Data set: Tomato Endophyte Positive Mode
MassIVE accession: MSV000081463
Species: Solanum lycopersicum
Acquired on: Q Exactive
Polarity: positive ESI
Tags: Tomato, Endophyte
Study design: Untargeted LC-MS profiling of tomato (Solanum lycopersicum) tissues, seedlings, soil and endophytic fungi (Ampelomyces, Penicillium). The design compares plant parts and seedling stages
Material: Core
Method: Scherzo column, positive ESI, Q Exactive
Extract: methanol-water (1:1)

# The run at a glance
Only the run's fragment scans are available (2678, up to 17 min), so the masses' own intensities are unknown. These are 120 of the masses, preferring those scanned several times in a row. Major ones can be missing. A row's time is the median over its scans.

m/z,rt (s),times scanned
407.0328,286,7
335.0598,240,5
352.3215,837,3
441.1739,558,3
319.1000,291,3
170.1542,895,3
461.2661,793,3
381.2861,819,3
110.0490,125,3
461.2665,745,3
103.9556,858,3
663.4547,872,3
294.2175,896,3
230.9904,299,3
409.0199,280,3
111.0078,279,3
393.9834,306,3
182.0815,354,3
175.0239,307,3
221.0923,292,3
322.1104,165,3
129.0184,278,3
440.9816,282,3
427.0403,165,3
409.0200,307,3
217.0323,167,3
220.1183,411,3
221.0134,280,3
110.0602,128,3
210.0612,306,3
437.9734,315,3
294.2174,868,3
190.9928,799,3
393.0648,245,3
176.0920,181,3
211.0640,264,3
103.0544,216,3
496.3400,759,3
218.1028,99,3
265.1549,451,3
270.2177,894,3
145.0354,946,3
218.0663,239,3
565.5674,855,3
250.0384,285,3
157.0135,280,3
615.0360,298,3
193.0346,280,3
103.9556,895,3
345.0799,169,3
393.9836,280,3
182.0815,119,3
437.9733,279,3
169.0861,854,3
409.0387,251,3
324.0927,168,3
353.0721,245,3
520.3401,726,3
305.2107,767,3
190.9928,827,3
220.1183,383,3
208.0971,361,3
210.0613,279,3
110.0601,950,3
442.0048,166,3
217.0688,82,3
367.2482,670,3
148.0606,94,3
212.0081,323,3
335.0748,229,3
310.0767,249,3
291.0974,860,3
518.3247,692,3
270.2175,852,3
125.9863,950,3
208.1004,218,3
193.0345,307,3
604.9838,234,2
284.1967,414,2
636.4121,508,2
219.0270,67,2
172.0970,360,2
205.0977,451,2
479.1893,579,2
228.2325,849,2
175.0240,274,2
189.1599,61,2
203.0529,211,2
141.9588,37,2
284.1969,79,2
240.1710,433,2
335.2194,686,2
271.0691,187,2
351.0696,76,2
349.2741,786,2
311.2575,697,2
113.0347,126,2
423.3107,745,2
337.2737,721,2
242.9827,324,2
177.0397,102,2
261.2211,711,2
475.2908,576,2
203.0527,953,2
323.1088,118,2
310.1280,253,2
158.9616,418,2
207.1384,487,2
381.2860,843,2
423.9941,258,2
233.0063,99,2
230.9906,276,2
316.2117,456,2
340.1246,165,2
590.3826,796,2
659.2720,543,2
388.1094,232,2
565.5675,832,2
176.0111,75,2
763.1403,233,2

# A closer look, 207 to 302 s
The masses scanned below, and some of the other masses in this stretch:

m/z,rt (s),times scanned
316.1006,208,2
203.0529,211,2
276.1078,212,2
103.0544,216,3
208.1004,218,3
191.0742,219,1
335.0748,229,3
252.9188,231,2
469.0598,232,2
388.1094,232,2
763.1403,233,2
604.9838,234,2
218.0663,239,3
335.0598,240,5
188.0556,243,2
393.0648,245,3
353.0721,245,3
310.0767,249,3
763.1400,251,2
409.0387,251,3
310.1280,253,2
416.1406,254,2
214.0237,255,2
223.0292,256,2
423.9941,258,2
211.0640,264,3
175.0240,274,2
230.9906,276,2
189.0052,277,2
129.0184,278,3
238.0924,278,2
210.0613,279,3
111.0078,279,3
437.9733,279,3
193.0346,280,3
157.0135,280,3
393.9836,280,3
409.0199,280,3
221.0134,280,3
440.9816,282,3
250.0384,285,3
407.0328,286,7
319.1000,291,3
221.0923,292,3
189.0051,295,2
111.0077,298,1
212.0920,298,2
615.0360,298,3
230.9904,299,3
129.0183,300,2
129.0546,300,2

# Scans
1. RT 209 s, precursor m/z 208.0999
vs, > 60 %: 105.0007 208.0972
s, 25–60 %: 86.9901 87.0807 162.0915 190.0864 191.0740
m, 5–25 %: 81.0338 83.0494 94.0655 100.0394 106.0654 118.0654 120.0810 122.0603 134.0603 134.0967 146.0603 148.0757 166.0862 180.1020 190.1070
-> Precursor loses NH3 to 191.0740. Formula candidates: C8H18NO3S+ 0.63. If right, neutral C8H17NO3S, [M+H]+. If C8H18NO3S+: assigned product ions: 191.0740 C8H15O3S+, 122.0603 C7H8NO+, 120.0810 C8H10N+, 118.0654 C8H8N+, 106.0654 C7H8N+, 105.0007 C3H5O2S+, 100.0394 C4H6NO2+, 94.0655 C6H8N+, 87.0807 C5H11O+, 86.9901 C3H3OS+, 83.0494 C5H7O+, 81.0338 C5H5O+. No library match.

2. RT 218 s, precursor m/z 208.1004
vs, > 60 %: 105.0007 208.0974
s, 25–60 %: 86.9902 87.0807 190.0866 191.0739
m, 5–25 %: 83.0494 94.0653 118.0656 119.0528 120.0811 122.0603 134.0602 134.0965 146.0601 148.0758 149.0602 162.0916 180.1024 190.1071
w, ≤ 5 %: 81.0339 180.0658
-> Precursor loses NH3 to 191.0739. Formula candidates: C8H18NO3S+ 0.89. If right, neutral C8H17NO3S, [M+H]+. If C8H18NO3S+: peaks explained: 191.0739 C8H15O3S+, 122.0603 C7H8NO+, 120.0811 C8H10N+, 119.0528 C5H11OS+, 118.0656 C8H8N+, 105.0007 C3H5O2S+, 94.0653 C6H8N+, 87.0807 C5H11O+, 86.9902 C3H3OS+, 83.0494 C5H7O+, 81.0339 C5H5O+. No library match.

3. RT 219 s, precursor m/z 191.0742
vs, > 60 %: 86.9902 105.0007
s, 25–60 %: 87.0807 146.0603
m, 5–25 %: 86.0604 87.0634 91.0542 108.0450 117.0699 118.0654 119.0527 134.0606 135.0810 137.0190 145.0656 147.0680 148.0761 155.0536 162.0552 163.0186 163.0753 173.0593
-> Precursor loses 2 H2O to 155.0536. Small ions: 87.0807 C5H11O+. Formula candidates: C8H15O3S+ 0.09. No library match.

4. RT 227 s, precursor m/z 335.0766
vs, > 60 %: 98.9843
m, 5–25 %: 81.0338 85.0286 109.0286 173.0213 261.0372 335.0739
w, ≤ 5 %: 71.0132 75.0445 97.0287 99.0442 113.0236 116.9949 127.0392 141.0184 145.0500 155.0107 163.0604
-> Small ions: 109.0286 C6H5O2+, 85.0286 C4H5O2+, 81.0338 C5H5O+. Formula: undetermined. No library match.

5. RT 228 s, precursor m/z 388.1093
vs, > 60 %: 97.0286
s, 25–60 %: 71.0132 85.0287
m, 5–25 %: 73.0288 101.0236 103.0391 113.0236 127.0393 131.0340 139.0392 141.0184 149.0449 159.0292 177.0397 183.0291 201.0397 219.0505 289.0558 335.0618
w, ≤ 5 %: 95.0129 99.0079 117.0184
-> C12H22NO13+; most likely C12H18O13 as [M+NH4]+. No structure assigned. Confidence 0.85.
Ranked candidates for C12H18O13 [M+NH4]+:
0.23 O=CC(O)C(O)C(O)C(O)C(=O)OC(C=O)C(O)C(O)C(O)C(=O)O
0.17 Digalacturonate, O=C(O)C1OC(OC2C(C(=O)O)OC(O)C(O)C2O)C(O)C(O)C1O
0.60 not listed
Peaks:
m/z 335.0618 C12H15O11+
m/z 289.0558 C11H13O9+
m/z 219.0505 C8H11O7+
m/z 201.0397 C8H9O6+
m/z 183.0291 C8H7O5+
m/z 177.0397 C6H9O6+
m/z 159.0292 C6H7O5+
m/z 149.0449 C5H9O5+
m/z 141.0184 C6H5O4+
m/z 139.0392 C7H7O3+
m/z 131.0340 C5H7O4+
m/z 127.0393 C6H7O3+
m/z 113.0236 C5H5O3+
m/z 103.0391 C4H7O3+
m/z 101.0236 C4H5O3+
m/z 97.0286 C5H5O2+
m/z 85.0287 C4H5O2+
m/z 73.0288 C3H5O2+
m/z 71.0132 C3H3O2+

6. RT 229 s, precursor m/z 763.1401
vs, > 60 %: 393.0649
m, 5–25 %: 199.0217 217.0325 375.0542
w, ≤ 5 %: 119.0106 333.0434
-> Comes out with scan 5, and together they fit one molecule, C12H18O13, as [M+NH4]+ there and [2M+Na]+ here. That would make the ion C24H36NaO26+.
Peaks:
m/z 375.0542 C12H16NaO12+
m/z 217.0325 C6H10NaO7+
m/z 199.0217 C6H8NaO6+

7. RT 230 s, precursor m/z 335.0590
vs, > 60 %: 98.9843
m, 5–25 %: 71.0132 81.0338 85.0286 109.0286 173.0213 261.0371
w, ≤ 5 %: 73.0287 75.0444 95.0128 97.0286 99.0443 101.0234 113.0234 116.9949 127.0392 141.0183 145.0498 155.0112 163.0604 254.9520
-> Small ions: 109.0286 C6H5O2+, 85.0286 C4H5O2+, 81.0338 C5H5O+, 71.0132 C3H3O2+. Formula: undetermined. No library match.

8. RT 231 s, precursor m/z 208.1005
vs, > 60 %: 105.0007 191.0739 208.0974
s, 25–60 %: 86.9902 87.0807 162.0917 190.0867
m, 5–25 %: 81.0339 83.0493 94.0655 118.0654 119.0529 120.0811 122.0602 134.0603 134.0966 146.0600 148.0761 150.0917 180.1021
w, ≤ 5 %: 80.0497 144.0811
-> Precursor loses NH3 to 191.0739. Formula candidates: C8H18NO3S+ 0.84. If right, neutral C8H17NO3S, [M+H]+. If C8H18NO3S+: fragments: 191.0739 C8H15O3S+, 122.0602 C7H8NO+, 120.0811 C8H10N+, 119.0529 C5H11OS+, 118.0654 C8H8N+, 105.0007 C3H5O2S+, 94.0655 C6H8N+, 87.0807 C5H11O+, 86.9902 C3H3OS+, 83.0493 C5H7O+, 81.0339 C5H5O+, 80.0497 C5H6N+. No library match.

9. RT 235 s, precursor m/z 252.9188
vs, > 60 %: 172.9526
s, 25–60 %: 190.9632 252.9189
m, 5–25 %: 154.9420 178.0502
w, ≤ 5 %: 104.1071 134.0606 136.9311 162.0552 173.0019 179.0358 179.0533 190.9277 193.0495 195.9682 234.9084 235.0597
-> Likely inorganic or metal-containing ion. Confidence 0.80.

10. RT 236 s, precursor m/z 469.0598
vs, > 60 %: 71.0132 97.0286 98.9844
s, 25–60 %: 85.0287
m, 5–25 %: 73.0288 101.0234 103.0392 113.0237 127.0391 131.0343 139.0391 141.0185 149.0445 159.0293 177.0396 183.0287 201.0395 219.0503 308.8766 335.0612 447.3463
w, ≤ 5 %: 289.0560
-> Small ions: 127.0391 C6H7O3+, 113.0237 C5H5O3+, 103.0392 C4H7O3+, 101.0234 C4H5O3+, 97.0286 C5H5O2+, 85.0287 C4H5O2+, 73.0288 C3H5O2+, 71.0132 C3H3O2+. Formula candidates: C12H22O17P+ 0.26. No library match.

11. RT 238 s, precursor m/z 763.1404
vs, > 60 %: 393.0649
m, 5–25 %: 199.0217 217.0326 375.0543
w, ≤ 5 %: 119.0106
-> Comes out with scan 5, and the two masses fit one molecule, C12H18O13, as [M+NH4]+ there and [2M+Na]+ here. That would make the ion C24H36NaO26+.
Peaks:
m/z 375.0543 C12H16NaO12+
m/z 217.0326 C6H10NaO7+
m/z 199.0217 C6H8NaO6+
m/z 119.0106 C5H4NaO2+

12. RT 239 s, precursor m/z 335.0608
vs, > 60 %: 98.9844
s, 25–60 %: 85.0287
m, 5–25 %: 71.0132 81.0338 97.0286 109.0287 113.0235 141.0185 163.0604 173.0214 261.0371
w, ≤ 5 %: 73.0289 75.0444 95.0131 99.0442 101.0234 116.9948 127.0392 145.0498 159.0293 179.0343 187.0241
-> Composition C12H15O11+; not identified further. Another ion of the same compound would help confirm this. Much of the strong signal is not assigned to this ion.

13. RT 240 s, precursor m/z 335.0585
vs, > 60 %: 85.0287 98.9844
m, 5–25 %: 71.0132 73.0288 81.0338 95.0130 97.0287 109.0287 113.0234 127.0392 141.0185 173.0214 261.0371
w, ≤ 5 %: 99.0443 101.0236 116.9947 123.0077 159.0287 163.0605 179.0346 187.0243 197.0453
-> Formula candidates: C10H16NaO11+ 0.56. If right, neutral C10H16O11, [M+Na]+. If C10H16NaO11+: fragments: 163.0605 C6H11O5+, 141.0185 C6H5O4+, 127.0392 C6H7O3+, 113.0234 C5H5O3+, 109.0287 C6H5O2+, 101.0236 C4H5O3+, 97.0287 C5H5O2+, 95.0130 C5H3O2+, 85.0287 C4H5O2+, 81.0338 C5H5O+, 73.0288 C3H5O2+, 71.0132 C3H3O2+. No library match.

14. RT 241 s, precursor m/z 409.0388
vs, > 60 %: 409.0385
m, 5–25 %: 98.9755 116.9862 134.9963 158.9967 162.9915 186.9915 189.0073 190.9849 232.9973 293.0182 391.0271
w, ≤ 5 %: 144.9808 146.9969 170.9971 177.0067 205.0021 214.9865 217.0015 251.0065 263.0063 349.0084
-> Best ion formula, uncertain: C12H18KO13+. Another ion of the same compound would help confirm this.

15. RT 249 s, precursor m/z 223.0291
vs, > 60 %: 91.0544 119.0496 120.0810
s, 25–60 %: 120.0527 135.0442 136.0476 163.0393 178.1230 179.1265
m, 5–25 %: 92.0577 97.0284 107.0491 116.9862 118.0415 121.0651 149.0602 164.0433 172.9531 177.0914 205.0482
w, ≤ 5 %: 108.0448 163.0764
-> Formula: undetermined. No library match.

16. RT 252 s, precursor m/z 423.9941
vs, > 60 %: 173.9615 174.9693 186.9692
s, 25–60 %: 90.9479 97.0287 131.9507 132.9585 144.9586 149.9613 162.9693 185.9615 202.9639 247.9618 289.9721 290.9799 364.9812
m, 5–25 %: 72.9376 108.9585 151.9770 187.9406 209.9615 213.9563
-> Likely inorganic or metal-containing ion. Confidence 0.80.

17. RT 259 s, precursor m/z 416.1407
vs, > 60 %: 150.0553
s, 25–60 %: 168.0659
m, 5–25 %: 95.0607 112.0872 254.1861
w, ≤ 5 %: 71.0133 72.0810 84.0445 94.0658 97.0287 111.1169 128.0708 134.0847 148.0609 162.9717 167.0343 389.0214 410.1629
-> Small ions: 168.0659 C8H10NO3+, 95.0607 C5H7N2+. Formula: undetermined. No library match.

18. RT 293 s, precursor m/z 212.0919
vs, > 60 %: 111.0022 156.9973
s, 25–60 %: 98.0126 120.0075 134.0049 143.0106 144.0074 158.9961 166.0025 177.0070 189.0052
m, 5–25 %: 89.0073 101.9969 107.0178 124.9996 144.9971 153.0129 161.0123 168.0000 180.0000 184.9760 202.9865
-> Composition C10H14NO4+; not identified further. This scan alone may not settle the call. Much of the strong signal is not assigned to this ion.

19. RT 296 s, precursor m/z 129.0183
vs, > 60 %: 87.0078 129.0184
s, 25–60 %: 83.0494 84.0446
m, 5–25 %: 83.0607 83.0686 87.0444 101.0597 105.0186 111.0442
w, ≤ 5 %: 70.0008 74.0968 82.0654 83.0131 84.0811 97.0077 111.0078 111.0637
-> Best ion formula, uncertain: C5H5O4+.

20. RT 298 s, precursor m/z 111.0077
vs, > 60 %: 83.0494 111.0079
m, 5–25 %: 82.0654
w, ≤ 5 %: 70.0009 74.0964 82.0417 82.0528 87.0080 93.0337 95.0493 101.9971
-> Composition C5H3O3+; not identified further. May be an in-source fragment.

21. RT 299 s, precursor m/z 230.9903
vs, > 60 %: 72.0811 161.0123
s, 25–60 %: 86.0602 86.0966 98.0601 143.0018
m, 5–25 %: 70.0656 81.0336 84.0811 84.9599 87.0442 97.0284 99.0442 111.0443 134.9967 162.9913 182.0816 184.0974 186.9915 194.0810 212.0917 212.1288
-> Formula: undetermined. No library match.

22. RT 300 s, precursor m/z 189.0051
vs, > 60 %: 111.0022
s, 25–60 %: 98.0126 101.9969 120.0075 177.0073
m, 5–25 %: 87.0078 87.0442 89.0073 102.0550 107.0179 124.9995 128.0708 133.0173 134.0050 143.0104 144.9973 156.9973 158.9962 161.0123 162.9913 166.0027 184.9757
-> Best ion formula, uncertain: C7H9O2S2+. May be an in-source fragment. Much of the strong signal is not assigned to this ion.

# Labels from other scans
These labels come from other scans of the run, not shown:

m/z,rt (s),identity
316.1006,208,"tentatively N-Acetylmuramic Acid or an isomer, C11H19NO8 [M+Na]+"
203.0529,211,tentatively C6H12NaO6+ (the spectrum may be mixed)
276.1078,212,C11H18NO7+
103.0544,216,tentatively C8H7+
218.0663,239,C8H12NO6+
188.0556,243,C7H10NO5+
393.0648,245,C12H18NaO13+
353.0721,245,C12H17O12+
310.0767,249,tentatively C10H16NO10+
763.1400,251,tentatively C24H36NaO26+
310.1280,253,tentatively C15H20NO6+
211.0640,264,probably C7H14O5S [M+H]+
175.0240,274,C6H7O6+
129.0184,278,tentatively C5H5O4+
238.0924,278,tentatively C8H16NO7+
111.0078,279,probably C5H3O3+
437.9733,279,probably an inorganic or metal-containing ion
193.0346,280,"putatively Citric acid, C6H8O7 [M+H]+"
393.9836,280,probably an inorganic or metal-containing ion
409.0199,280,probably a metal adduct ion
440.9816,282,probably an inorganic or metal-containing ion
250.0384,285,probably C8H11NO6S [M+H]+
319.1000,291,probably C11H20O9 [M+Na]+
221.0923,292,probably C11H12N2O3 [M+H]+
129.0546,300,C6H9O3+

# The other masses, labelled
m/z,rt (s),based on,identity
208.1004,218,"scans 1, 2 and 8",unlabelled
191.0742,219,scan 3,unlabelled
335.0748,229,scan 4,unlabelled
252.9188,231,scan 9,probably an inorganic or metal-containing ion
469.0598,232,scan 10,unlabelled
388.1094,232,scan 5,probably C12H18O13 [M+NH4]+
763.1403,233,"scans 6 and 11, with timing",probably [2M+Na]+ of the molecule that gives 388.1094 (C12H18O13)
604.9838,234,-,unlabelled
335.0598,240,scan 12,probably C12H15O11+ (the spectrum may be mixed)
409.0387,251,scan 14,tentatively C12H18KO13+
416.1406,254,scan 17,unlabelled
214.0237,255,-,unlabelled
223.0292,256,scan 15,unlabelled
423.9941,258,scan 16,probably an inorganic or metal-containing ion
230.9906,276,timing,probably [M+K]+ of the molecule that gives 193.0346 (putatively Citric acid)
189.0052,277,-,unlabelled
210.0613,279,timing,probably [M+NH4]+ of the molecule that gives 193.0346 (putatively Citric acid)
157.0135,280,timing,probably [M+H-2H2O]+ of the molecule that gives 193.0346 (putatively Citric acid)
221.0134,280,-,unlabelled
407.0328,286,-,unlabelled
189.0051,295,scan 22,tentatively C7H9O2S2+ (the spectrum may be mixed)
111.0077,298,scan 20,probably C5H3O3+
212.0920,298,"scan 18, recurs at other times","probably C10H14NO4+ (the spectrum may be mixed) (perhaps background, or a peak's tail)"
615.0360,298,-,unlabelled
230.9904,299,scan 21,unlabelled
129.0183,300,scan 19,tentatively C5H5O4+

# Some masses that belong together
- At 232 s, 2 masses probably come from one molecule, C12H18O13: 388.1094 [M+NH4]+ and 763.1403 [2M+Na]+.
- At 280 s, 4 masses probably come from one molecule, putatively Citric acid (C6H8O7): 193.0346 [M+H]+, 210.0613 [M+NH4]+, 230.9906 [M+K]+ and 157.0135 [M+H-2H2O]+.